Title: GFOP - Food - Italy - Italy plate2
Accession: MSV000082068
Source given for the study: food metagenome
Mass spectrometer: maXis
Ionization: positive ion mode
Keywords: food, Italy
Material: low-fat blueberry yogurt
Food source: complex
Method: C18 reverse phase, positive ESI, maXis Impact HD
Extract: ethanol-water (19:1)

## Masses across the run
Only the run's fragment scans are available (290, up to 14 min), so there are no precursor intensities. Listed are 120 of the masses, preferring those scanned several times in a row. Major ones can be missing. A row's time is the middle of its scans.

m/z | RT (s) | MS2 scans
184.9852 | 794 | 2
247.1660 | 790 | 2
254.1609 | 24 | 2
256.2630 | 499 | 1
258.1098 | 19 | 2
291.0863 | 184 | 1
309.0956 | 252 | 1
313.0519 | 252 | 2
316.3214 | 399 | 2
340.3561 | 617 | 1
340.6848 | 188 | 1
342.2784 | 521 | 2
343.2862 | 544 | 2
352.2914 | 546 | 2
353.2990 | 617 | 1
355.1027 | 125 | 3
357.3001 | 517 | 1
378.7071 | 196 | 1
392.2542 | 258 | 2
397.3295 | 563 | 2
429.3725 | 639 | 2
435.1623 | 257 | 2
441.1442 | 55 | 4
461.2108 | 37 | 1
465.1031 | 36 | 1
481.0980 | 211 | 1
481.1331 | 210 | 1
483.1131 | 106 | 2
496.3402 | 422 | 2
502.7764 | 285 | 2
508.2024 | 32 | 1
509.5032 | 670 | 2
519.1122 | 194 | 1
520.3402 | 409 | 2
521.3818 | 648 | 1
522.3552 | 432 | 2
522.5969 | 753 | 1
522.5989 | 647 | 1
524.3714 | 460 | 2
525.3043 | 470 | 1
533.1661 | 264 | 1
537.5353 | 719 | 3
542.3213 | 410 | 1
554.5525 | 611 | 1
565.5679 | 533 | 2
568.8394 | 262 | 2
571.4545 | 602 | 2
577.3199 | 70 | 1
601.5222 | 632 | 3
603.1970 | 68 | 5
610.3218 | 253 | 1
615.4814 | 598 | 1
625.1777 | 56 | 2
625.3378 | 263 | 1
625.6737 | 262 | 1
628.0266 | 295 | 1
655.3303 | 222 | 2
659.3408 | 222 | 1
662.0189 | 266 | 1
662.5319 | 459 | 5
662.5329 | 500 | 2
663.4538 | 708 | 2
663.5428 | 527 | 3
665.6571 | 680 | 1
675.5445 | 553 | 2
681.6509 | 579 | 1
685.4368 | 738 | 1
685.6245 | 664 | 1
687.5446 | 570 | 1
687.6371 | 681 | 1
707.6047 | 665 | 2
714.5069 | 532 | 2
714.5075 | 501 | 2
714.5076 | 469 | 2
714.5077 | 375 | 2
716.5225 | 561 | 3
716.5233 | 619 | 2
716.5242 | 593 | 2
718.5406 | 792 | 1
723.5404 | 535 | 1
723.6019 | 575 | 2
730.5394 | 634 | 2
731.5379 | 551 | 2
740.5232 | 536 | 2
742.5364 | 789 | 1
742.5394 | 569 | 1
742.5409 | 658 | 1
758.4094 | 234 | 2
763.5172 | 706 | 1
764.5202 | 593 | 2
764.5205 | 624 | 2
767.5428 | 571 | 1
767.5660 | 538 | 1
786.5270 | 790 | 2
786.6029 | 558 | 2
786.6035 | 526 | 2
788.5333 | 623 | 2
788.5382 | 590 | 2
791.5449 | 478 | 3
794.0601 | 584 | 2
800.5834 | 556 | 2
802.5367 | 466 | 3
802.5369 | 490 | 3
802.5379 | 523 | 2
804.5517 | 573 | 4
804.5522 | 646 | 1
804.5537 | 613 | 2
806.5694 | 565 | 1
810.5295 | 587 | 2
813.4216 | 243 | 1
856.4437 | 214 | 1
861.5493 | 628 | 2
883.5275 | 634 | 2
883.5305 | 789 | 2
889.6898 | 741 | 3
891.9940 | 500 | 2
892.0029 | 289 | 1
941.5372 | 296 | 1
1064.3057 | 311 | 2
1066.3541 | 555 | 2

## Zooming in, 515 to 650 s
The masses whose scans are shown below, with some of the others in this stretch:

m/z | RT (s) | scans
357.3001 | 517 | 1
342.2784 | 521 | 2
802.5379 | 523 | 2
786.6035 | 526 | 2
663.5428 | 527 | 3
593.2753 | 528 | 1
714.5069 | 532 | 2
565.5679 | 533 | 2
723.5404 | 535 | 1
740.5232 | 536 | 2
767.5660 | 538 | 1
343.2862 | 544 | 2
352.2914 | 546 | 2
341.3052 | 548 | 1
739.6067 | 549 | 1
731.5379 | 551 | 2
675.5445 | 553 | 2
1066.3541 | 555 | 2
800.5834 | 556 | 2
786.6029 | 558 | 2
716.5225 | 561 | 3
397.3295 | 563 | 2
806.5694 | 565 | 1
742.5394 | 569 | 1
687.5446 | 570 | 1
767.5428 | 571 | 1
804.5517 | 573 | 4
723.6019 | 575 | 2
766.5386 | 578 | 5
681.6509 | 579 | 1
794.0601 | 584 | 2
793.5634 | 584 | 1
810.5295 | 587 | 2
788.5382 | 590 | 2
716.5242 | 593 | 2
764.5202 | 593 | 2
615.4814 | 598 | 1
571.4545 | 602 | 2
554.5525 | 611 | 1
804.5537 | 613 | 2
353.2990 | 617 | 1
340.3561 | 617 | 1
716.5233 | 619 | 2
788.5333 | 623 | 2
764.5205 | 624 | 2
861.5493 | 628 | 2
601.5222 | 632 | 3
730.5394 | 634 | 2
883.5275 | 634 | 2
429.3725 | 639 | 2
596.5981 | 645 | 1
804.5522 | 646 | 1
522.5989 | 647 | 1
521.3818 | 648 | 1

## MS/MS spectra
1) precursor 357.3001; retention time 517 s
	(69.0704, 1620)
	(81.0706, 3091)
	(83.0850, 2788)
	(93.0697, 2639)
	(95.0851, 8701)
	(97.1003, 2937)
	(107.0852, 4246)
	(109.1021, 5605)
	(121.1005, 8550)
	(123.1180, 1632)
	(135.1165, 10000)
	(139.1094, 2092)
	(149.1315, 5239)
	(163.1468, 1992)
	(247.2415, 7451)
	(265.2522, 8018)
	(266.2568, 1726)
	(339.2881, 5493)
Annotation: C21H40O4, seen as [M+H]+: MG 18:1. Compound class: monoacylglycerol.
Peak formulas, by exact mass:
  339.2881: C21H39O3+ (H2O lost)
  265.2522: C18H33O+ (C3H8O3 lost)
  247.2415: C18H31+
  149.1315: C11H17+
  135.1165: C10H15+
  121.1005: C9H13+
  107.0852: C8H11+
  97.1003: C7H13+
  95.0851: C7H11+
  93.0697: C7H9+
  83.0850: C6H11+
  81.0706: C6H9+

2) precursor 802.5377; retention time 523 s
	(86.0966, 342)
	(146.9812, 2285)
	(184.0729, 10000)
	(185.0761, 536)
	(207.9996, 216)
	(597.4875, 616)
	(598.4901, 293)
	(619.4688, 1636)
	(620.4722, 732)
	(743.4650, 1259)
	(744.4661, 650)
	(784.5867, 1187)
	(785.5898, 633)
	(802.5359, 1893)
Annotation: Ion formula C44H78NNaO8P+; adduct and structure open. Confidence 0.94. Class: Glycerophospholipids.
Peak formulas, by exact mass:
  802.5359: C44H78NNaO8P+ precursor
  597.4875: C39H65O4+
  146.9812: C2H5NaO4P+

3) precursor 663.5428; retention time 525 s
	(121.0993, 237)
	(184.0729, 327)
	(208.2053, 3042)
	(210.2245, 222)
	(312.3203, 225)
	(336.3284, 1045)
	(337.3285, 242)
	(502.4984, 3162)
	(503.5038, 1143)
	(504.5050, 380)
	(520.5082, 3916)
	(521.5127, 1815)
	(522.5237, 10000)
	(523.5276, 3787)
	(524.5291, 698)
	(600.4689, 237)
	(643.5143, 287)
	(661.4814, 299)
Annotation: Probably PE-Cer 34:0;O2, C36H75N2O6P, as [M+H]+. Confidence 0.88.
Peak formulas, by exact mass:
  522.5237: C34H68NO2+ (C2H8NO4P lost)
  520.5082: C34H66NO2+
  502.4984: C34H64NO+
  208.2053: C14H26N+

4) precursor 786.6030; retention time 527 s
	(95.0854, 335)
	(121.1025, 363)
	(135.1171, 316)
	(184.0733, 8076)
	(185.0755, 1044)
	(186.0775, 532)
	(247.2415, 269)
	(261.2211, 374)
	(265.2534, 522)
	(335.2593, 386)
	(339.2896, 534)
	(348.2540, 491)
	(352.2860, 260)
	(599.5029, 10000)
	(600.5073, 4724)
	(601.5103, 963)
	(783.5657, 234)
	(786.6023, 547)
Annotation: PC 36:2, C44H84NO8P, [M+H]+; phosphatidylcholine by its class-specific fragments. Only the total of carbons and double bonds is known.
Peak formulas, by exact mass:
  786.6023: C44H85NO8P+ precursor
  339.2896: C21H39O3+

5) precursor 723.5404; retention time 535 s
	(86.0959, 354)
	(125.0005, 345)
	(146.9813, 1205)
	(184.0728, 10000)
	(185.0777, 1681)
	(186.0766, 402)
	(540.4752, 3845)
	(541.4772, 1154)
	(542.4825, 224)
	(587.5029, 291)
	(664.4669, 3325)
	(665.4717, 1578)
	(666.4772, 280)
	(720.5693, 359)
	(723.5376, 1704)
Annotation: Ion formula C39H77N2NaO6P+; adduct and structure open. Confidence 0.99. Class: Sphingolipids.
Peak formulas, by exact mass:
  723.5376: C39H77N2NaO6P+ precursor
  664.4669: C36H68NNaO6P+ (C3H9N lost)
  146.9813: C2H5NaO4P+

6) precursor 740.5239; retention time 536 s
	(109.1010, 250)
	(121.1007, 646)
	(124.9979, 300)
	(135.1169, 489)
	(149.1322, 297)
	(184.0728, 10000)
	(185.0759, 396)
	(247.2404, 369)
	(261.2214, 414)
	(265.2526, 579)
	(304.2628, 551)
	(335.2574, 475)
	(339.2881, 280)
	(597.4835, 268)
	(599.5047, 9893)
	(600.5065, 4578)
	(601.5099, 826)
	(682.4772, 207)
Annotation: Ion formula C41H75NO8P+; adduct and structure open. Confidence 1.00. Class: Glycerophospholipids.
Peak formulas, by exact mass:
  335.2574: C21H35O3+
  304.2628: C20H34NO+
  265.2526: C18H33O+
  261.2214: C18H29O+
  135.1169: C10H15+
  121.1007: C9H13+

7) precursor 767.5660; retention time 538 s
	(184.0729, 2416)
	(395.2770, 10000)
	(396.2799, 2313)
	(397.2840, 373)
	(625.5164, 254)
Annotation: Best ion formula, uncertain: C42H80NaO10+. Confidence 0.74.
Peak formulas, by exact mass:
  395.2770: C21H40NaO5+

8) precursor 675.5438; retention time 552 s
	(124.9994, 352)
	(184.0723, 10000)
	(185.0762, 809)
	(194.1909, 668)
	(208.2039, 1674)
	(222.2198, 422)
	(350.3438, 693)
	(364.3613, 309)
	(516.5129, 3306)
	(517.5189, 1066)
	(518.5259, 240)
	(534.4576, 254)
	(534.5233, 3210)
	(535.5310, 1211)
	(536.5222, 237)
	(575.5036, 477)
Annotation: Ion formula C37H76N2O6P+; adduct and structure open. Confidence 0.98.
Peak formulas, by exact mass:
  534.5233: C35H68NO2+ (C2H8NO4P lost)
  516.5129: C35H66NO+
  194.1909: C13H24N+

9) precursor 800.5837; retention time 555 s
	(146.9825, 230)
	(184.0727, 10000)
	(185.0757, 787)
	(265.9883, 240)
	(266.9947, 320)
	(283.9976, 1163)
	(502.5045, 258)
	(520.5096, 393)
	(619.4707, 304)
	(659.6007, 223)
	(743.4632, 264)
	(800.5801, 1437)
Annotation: [M+H]+ of PC 36:3;O, C44H82NO9P. Confidence 0.92.

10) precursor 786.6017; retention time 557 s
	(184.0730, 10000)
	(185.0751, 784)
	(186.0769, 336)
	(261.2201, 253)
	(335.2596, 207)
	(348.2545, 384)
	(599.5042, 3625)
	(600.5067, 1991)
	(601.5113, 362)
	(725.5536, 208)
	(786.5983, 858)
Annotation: [M+H]+ of PC 36:2, C44H84NO8P (rule-based lipid annotation).

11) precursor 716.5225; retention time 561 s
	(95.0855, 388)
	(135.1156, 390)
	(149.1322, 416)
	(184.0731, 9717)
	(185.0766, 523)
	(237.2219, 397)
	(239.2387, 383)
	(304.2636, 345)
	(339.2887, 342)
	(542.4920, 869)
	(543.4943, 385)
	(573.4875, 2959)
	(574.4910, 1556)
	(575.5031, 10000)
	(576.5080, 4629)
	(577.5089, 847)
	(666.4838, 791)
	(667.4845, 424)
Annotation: Ion formula C39H75NO8P+; adduct and structure open. Confidence 1.00. Class: Glycerophospholipids.
Peak formulas, by exact mass:
  666.4838: C38H69NO6P+
  575.5031: C37H67O4+ (C2H8NO4P lost)
  573.4875: C37H65O4+
  542.4920: C36H64NO2+
  149.1322: C11H17+

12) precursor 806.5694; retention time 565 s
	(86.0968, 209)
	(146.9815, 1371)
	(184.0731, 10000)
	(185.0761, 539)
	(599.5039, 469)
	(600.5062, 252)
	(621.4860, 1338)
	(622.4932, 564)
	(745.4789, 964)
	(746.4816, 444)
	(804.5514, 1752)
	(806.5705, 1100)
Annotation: Ion C46H81NO8P+, likely [M+H]+ of C46H80NO8P; structure open. Confidence 0.94. Class: Glycerophospholipids.
Peak formulas, by exact mass:
  806.5705: C46H81NO8P+ precursor
  622.4932: C37H69NO4P+ (C9H12O4 lost)
  599.5039: C39H67O4+

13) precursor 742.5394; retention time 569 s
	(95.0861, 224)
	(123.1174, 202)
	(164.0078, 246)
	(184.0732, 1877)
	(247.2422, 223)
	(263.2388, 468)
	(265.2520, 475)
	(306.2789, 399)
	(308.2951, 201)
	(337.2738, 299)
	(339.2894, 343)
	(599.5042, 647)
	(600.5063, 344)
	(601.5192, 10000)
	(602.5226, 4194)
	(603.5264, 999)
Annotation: Ion formula C41H77NO8P+; adduct and structure open. Confidence 1.00. Class: Glycerophospholipids.
Peak formulas, by exact mass:
  601.5192: C39H69O4+ (C2H8NO4P lost)
  599.5042: C39H67O4+
  265.2520: C18H33O+

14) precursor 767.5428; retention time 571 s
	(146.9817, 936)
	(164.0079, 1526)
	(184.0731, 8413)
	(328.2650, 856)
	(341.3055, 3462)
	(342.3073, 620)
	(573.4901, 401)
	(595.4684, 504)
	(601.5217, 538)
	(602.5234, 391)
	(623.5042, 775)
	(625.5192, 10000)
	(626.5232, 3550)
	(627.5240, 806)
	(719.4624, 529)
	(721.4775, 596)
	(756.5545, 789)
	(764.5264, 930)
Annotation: Best ion formula, uncertain: C43H77NO8P+. What was isolated is the M+1 isotope of that ion. Confidence 0.63.

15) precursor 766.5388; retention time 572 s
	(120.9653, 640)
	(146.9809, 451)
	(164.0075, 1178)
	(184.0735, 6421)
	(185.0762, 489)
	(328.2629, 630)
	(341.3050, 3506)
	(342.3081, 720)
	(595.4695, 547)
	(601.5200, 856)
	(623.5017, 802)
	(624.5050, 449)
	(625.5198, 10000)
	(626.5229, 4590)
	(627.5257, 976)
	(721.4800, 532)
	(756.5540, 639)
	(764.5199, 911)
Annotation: Ion formula C43H77NO8P+; adduct and structure open. Confidence 0.99. Class: Glycerophospholipids.
Peak formulas, by exact mass:
  721.4800: C41H70O8P+ (C2H7N lost)
  625.5198: C41H69O4+ (C2H8NO4P lost)
  341.3050: C21H41O3+
  328.2629: C22H34NO+

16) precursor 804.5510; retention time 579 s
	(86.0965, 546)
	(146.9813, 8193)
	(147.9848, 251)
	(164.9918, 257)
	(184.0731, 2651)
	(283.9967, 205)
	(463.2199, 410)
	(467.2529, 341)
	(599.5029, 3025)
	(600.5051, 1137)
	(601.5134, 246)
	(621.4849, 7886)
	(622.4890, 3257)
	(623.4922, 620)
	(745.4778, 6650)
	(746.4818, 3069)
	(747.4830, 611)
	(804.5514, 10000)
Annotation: A weak lead: PC 36:4, C44H80NO8P, [M+Na]+. Confidence 0.61.
Peak formulas, by exact mass:
  804.5514: C44H80NNaO8P+ precursor
  745.4778: C41H71NaO8P+ (C3H9N lost)
  599.5029: C39H67O4+
  467.2529: C23H41NaO6P+
  463.2199: C23H37NaO6P+
  146.9813: C2H5NaO4P+
  86.0965: C5H12N+

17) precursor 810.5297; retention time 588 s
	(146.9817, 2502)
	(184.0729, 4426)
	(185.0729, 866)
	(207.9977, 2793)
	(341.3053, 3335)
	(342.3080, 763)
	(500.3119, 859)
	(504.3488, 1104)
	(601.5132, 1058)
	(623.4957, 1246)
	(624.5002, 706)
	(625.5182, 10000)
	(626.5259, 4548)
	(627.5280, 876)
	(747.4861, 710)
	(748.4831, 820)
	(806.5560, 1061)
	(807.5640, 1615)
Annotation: Ion C44H77NO10P+, likely [M+H]+ of C44H76NO10P; structure open. Confidence 0.90. Class: Glycerophospholipids.
Peak formulas, by exact mass:
  626.5259: C37H73NO4P+ (C7H4O6 lost)
  625.5182: C41H69O4+ (C3H8NO6P lost)
  500.3119: C26H47NO6P+
  341.3053: C21H41O3+

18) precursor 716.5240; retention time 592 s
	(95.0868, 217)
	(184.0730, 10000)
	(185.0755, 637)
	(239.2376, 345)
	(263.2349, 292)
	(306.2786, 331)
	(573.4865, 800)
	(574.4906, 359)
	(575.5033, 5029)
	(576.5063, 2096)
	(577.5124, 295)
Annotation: Ion formula C39H75NO8P+; adduct and structure open. Confidence 1.00. Class: Glycerophospholipids.
Peak formulas, by exact mass:
  575.5033: C37H67O4+ (C2H8NO4P lost)
  573.4865: C37H65O4+

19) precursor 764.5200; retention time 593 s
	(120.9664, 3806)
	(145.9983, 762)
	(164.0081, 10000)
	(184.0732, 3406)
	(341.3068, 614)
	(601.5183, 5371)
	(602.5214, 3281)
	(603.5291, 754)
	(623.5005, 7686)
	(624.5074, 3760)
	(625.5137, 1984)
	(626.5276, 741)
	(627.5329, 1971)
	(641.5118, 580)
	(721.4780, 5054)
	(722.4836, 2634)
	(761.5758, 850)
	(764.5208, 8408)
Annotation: Ion formula C41H76NNaO8P+; adduct and structure open. Confidence 0.98. Class: Glycerophospholipids.
Peak formulas, by exact mass:
  764.5208: C41H76NNaO8P+ precursor
  722.4836: C39H72NaO8P+•
  721.4780: C39H71NaO8P+ (C2H5N lost)
  627.5329: C39H72NaO4+ (C2H4NO4P lost)
  626.5276: C37H73NO4P+ (C4H3NaO4 lost)
  624.5074: C35H72NNaO4P+ (C6H4O4 lost)
  603.5291: C37H72NaO4+ (C4H4NO4P lost)
  601.5183: C39H69O4+ (C2H7NNaO4P lost)
  164.0081: C2H8NNaO4P+
  145.9983: C2H6NNaO3P+

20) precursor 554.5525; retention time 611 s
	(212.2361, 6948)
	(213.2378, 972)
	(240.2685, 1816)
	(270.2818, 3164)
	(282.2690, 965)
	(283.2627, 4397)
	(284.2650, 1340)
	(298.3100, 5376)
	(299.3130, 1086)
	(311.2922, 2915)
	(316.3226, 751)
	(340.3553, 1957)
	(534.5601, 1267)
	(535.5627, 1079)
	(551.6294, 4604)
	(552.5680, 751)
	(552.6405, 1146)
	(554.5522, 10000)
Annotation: Ion formula C35H72NO3+; adduct and structure open.

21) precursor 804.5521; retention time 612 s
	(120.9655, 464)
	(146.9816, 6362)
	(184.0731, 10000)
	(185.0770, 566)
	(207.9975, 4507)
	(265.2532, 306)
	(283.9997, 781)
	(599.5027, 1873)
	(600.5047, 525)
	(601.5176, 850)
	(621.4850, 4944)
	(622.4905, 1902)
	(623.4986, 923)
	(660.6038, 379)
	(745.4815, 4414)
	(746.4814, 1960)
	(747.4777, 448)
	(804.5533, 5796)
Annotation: Probably PC 38:7, C46H78NO8P, as [M+H]+. Confidence 0.89.
Peak formulas, by exact mass:
  804.5533: C46H79NO8P+ precursor
  745.4815: C43H70O8P+ (C3H9N lost)
  623.4986: C34H72O7P+ (C12H7NO lost)
  601.5176: C39H69O4+
  599.5027: C39H67O4+

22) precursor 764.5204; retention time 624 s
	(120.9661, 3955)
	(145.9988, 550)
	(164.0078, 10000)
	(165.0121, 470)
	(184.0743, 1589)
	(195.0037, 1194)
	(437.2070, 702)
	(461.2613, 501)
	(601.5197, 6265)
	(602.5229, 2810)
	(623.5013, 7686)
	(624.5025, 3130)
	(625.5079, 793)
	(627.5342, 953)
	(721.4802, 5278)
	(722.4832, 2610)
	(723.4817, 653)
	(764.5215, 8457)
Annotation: Ion formula C41H76NNaO8P+; adduct and structure open. Confidence 0.98. Class: Glycerophospholipids.
Peak formulas, by exact mass:
  764.5215: C41H76NNaO8P+ precursor
  601.5197: C39H69O4+ (C2H7NNaO4P lost)
  437.2070: C21H35NaO6P+
  164.0078: C2H8NNaO4P+

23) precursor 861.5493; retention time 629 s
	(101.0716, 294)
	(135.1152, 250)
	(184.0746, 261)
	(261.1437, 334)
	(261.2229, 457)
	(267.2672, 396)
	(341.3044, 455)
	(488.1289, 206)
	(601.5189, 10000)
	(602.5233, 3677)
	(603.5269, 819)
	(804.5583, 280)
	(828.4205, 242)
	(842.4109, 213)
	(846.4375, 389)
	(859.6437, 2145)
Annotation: Ion C45H82O13P+, likely [M+H]+ of C45H81O13P; structure open. Confidence 0.93. Class: Glycerophospholipids.
Peak formulas, by exact mass:
  601.5189: C39H69O4+
  341.3044: C21H41O3+

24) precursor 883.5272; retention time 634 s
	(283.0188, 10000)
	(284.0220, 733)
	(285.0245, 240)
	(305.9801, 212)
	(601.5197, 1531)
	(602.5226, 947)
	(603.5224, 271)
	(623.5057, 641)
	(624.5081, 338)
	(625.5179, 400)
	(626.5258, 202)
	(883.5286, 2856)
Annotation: Ion C45H81NaO13P+, likely [M+Na]+ of C45H81O13P; structure open. Confidence 0.92. Class: Glycerophospholipids.
Peak formulas, by exact mass:
  883.5286: C45H81NaO13P+ precursor
  601.5197: C39H69O4+
  283.0188: C6H13NaO9P+

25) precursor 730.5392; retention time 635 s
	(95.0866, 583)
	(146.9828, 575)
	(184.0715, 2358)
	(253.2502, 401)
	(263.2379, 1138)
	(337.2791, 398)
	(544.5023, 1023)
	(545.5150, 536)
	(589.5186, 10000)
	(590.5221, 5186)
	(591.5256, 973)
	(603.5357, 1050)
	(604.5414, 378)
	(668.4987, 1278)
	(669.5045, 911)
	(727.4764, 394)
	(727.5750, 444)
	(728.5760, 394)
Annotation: Ion formula C40H77NO8P+; adduct and structure open. Confidence 0.97. Class: Glycerophospholipids. A better scan would help confirm this.
Peak formulas, by exact mass:
  668.4987: C38H71NO6P+ (C2H6O2 lost)
  603.5357: C39H71O4+ (CH6NO4P lost)
  589.5186: C38H69O4+ (C2H8NO4P lost)

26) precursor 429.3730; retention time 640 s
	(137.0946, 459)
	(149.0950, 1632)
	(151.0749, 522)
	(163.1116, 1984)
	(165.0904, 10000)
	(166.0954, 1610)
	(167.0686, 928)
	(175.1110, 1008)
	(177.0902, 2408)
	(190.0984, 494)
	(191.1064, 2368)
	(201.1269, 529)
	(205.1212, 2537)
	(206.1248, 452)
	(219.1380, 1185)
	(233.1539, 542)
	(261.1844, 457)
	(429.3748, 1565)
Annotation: Ion C29H49O2+, likely [M+H]+ of C29H48O2; structure open. Confidence 0.72. Class: Prenol lipids.
Peak formulas, by exact mass:
  429.3748: C29H49O2+ precursor
  261.1844: C17H25O2+ (C12H24 lost)
  233.1539: C15H21O2+ (C14H28 lost)
  219.1380: C14H19O2+
  205.1212: C13H17O2+
  201.1269: C14H17O+
  191.1064: C12H15O2+
  177.0902: C11H13O2+
  175.1110: C12H15O+
  165.0904: C10H13O2+
  163.1116: C11H15O+
  151.0749: C9H11O2+
  149.0950: C10H13O+

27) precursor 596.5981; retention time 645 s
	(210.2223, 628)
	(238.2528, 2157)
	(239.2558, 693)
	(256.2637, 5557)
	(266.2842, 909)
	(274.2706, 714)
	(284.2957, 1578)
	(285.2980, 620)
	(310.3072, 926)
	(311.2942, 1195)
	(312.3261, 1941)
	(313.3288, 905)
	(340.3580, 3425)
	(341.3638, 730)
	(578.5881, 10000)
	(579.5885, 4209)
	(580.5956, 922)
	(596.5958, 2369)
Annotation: Ion formula C38H78NO3+; adduct and structure open.

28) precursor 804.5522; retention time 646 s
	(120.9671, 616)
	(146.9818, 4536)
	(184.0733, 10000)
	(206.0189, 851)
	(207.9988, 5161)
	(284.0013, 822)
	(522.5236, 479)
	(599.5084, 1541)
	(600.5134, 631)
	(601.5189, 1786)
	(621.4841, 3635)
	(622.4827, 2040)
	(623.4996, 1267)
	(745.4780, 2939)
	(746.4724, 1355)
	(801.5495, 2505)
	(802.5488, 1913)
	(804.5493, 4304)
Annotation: Probably PC 38:7, C46H78NO8P, as [M+H]+. Confidence 0.76.
Peak formulas, by exact mass:
  804.5493: C46H79NO8P+ precursor
  746.4724: C42H69NO8P+ (C4H10 lost)
  745.4780: C43H70O8P+ (C3H9N lost)
  623.4996: C34H72O7P+ (C12H7NO lost)
  622.4827: C40H64NO4+ (C6H15O4P lost)
  621.4841: C34H70O7P+ (C12H9NO lost)
  601.5189: C39H69O4+
  522.5236: C34H68NO2+

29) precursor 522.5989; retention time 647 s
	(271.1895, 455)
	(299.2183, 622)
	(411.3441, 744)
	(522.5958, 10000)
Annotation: Best ion formula, uncertain: C36H76N+. A better scan would help confirm this.

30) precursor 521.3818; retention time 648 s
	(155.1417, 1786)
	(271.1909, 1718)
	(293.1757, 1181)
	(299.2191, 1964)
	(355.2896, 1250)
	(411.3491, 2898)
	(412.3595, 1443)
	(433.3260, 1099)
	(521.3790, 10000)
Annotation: Ion formula C29H54NaO6+; adduct and structure open. A better scan would help confirm this.

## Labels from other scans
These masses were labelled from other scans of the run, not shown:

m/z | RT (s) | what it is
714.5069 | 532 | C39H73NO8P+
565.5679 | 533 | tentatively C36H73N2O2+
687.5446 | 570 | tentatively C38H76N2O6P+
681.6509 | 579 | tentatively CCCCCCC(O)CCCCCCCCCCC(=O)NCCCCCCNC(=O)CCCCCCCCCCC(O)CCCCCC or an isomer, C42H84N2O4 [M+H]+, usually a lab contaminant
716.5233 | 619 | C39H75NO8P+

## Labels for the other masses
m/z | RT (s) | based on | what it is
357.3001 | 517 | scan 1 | putatively MG 18:1, C21H40O4 [M+H]+
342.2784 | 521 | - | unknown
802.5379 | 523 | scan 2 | C44H78NNaO8P+
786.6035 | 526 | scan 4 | PC 36:2, C44H84NO8P [M+H]+
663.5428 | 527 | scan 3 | likely PE-Cer 34:0;O2, C36H75N2O6P [M+H]+
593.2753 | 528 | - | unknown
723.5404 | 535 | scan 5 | C39H77N2NaO6P+
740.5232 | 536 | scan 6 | C41H75NO8P+
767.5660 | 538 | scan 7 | tentatively C42H80NaO10+
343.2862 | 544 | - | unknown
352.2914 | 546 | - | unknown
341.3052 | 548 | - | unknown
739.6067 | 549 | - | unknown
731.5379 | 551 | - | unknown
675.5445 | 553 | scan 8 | C37H76N2O6P+
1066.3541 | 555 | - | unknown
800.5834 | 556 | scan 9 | PC 36:3;O, C44H82NO9P [M+H]+
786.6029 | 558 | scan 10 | PC 36:2, C44H84NO8P [M+H]+
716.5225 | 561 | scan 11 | C39H75NO8P+
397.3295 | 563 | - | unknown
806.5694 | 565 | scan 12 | probably C46H80NO8P [M+H]+
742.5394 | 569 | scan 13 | C41H77NO8P+
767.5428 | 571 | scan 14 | perhaps an isotope peak of C43H77NO8P+
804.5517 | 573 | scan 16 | tentatively PC 36:4, C44H80NO8P [M+Na]+
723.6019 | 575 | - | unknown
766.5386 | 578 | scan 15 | C43H77NO8P+
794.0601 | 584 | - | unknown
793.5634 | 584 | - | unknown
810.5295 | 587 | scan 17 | probably C44H76NO10P [M+H]+
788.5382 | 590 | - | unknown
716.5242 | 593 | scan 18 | C39H75NO8P+
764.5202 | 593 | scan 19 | C41H76NNaO8P+
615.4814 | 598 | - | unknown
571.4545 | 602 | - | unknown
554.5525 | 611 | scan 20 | probably C35H72NO3+
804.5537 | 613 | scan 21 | likely PC 38:7, C46H78NO8P [M+H]+
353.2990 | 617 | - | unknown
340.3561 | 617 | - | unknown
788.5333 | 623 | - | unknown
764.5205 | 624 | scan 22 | C41H76NNaO8P+
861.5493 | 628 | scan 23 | probably C45H81O13P [M+H]+
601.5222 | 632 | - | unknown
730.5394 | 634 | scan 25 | probably C40H77NO8P+
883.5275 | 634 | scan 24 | probably C45H81O13P [M+Na]+
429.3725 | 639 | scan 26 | probably C29H48O2 [M+H]+
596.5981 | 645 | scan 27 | probably C38H78NO3+
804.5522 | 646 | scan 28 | likely PC 38:7, C46H78NO8P [M+H]+
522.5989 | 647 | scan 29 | tentatively C36H76N+
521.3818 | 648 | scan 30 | probably C29H54NaO6+